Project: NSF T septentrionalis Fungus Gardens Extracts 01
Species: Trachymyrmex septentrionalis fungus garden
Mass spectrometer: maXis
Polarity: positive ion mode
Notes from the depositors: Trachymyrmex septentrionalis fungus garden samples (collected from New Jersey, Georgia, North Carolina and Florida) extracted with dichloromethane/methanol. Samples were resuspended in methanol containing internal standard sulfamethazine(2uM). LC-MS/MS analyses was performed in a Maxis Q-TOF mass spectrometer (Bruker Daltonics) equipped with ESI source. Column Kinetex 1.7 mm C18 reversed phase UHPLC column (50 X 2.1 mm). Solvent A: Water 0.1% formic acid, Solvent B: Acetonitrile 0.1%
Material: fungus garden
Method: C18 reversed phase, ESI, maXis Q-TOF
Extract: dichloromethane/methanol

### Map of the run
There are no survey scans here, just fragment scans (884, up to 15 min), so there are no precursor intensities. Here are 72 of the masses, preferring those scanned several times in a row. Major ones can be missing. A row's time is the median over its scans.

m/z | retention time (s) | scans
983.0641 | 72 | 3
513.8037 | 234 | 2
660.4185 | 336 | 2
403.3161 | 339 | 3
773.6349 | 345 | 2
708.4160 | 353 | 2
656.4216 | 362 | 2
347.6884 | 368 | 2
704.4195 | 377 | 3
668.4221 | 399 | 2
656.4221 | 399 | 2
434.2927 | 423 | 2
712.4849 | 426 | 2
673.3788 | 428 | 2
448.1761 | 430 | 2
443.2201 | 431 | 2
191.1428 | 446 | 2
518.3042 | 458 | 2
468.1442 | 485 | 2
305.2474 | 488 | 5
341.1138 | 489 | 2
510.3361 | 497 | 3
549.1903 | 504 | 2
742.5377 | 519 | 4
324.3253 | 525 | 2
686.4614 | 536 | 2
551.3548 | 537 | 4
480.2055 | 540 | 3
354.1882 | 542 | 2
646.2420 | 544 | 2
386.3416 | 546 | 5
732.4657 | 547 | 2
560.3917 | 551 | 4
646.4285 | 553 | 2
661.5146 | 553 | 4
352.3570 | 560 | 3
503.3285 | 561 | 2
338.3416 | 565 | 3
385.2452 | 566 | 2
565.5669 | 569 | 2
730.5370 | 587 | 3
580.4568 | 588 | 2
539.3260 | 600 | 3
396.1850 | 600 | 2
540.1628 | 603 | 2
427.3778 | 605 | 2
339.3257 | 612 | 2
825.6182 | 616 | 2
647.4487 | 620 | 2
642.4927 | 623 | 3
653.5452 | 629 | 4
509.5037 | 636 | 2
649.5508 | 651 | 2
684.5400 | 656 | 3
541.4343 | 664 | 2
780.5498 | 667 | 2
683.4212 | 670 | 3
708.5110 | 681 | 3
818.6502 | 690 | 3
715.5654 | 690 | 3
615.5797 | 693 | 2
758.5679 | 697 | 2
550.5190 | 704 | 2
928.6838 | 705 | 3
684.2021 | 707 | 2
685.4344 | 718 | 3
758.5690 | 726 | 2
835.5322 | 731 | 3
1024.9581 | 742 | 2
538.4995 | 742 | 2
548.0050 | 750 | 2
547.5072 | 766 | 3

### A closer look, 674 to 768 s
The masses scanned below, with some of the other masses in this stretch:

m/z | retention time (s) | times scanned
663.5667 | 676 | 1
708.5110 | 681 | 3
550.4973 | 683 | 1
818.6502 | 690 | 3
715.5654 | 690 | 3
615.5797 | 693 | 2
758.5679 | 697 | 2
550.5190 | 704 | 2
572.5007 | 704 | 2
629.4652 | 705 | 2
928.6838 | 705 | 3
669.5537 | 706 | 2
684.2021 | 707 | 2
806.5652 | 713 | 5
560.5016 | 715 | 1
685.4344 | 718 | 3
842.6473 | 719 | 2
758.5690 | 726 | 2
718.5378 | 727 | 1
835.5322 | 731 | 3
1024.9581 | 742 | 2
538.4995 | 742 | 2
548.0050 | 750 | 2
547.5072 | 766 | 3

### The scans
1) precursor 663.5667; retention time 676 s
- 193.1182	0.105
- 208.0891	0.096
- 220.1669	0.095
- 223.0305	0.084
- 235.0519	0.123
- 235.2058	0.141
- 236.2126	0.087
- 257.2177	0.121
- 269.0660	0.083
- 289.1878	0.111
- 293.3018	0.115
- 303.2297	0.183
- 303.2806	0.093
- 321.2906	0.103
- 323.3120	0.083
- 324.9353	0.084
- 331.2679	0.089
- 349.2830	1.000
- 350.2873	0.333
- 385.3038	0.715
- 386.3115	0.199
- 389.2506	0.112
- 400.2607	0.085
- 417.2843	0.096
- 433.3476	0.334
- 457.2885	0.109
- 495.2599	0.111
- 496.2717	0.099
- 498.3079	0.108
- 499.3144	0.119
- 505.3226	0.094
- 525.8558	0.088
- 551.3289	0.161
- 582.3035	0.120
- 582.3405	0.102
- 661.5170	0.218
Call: Best ion formula, uncertain: C40H75N2O5+.

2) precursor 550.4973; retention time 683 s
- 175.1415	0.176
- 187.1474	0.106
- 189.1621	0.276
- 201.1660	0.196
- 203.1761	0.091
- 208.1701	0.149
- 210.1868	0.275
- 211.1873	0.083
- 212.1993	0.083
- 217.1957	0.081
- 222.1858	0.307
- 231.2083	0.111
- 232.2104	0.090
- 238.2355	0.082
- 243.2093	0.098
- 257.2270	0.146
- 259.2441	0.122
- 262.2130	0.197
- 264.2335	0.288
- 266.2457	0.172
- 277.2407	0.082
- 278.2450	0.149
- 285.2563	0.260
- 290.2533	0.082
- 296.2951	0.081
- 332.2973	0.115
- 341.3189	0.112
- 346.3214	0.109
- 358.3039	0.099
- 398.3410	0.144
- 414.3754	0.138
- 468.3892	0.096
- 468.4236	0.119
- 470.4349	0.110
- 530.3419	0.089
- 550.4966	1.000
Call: Best ion formula, uncertain: C38H64NO+.

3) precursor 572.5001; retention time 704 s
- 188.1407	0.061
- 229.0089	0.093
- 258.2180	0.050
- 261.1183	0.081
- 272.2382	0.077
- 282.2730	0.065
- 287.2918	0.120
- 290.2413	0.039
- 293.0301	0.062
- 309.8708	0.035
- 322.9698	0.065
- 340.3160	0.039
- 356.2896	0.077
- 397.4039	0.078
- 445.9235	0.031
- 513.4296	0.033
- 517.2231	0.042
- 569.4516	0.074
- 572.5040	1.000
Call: Best ion formula, uncertain: C35H67NNaO3+. This ion alone may not settle the call.

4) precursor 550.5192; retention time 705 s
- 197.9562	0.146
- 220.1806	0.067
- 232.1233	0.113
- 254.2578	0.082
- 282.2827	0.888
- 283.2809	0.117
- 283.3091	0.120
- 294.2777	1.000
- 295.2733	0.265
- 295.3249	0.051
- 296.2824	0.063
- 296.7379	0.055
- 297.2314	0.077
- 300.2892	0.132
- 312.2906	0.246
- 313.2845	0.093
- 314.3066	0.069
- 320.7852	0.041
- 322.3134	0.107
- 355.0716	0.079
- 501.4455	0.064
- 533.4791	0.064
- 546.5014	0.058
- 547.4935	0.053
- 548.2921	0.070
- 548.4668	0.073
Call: Probably Cer 35:2;O2, C35H67NO3, as [M+H]+.

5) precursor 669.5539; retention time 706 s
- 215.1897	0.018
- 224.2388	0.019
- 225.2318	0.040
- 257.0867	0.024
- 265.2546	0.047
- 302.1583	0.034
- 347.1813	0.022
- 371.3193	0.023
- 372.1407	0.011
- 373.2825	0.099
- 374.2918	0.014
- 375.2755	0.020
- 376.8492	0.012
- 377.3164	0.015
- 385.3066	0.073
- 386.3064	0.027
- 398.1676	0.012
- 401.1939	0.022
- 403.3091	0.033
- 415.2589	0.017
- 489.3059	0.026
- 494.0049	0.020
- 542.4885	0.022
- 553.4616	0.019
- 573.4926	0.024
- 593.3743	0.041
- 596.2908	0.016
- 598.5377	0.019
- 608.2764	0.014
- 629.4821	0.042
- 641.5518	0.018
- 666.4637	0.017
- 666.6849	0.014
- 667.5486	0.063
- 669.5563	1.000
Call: Best ion formula, uncertain: C40H74N2NaO4+. This ion alone may not settle the call.

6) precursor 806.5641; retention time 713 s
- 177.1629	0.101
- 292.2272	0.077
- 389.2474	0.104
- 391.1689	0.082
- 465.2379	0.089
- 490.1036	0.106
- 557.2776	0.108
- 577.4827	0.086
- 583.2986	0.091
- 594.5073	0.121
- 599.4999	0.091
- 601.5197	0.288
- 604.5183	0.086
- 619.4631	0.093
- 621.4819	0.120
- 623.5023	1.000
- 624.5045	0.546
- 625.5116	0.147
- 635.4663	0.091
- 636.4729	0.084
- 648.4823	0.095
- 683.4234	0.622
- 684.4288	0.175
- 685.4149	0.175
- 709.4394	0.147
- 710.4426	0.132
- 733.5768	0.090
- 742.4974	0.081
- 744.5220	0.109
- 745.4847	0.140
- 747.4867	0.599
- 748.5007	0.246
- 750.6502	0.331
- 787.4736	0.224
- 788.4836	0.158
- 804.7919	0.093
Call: Tentatively the lipid PC O-36:4;O (C44H82NO8P, [M+Na]+).

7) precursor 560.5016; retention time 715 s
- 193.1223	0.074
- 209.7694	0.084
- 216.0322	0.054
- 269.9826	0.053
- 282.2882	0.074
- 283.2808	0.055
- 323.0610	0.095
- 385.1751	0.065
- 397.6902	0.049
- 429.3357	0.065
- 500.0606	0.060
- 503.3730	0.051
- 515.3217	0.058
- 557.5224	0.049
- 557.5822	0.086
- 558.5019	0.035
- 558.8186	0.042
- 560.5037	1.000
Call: The ion is C34H67NNaO3+. This ion alone may not settle the call.

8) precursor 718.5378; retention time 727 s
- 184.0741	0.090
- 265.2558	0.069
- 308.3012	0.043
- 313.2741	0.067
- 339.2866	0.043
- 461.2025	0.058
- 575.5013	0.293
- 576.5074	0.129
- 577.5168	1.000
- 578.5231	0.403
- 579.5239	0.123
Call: The ion is C39H77NO8P+. A better scan would help confirm this. Confidence 0.97.
Peak assignments: 184.0741: C5H15NO4P+ | 313.2741: C19H37O3+ | 575.5013: C37H67O4+ | 577.5168: C37H69O4+ loss of C2H8NO4P

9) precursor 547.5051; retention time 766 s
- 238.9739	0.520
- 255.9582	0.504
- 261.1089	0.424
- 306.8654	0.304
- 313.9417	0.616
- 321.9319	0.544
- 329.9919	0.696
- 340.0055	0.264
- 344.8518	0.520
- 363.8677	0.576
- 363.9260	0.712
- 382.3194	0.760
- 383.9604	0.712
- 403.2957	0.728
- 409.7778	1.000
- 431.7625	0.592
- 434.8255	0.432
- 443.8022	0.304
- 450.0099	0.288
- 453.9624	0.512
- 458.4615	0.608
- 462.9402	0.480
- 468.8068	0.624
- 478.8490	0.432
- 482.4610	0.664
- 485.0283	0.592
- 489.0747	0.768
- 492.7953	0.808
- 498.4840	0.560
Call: Likely inorganic or metal-containing ion. Confidence 0.65.

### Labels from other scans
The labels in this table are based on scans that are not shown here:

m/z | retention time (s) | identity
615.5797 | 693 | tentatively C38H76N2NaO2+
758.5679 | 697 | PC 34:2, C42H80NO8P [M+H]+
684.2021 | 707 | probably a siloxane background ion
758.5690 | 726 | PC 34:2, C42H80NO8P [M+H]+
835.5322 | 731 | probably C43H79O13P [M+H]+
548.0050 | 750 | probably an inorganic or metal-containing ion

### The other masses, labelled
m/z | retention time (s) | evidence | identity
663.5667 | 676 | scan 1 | tentatively C40H75N2O5+
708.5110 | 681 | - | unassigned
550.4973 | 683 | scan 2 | tentatively C38H64NO+
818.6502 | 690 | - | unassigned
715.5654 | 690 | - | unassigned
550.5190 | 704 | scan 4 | likely Cer 35:2;O2, C35H67NO3 [M+H]+
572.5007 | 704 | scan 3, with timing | probably [M+Na]+ of the molecule that gives 550.5190 (likely Cer 35:2;O2)
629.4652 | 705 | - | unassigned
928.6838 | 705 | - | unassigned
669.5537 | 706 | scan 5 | tentatively C40H74N2NaO4+
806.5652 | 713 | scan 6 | tentatively PC O-36:4;O, C44H82NO8P [M+Na]+
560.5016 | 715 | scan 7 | probably C34H67NNaO3+
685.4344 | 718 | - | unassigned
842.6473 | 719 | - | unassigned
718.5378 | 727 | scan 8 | probably C39H77NO8P+
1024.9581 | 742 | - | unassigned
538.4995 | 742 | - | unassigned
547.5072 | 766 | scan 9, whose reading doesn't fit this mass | unassigned

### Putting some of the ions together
- At 704 s, 2 masses probably come from one molecule, likely Cer 35:2;O2 (C35H67NO3): 550.5190 [M+H]+ and 572.5007 [M+Na]+.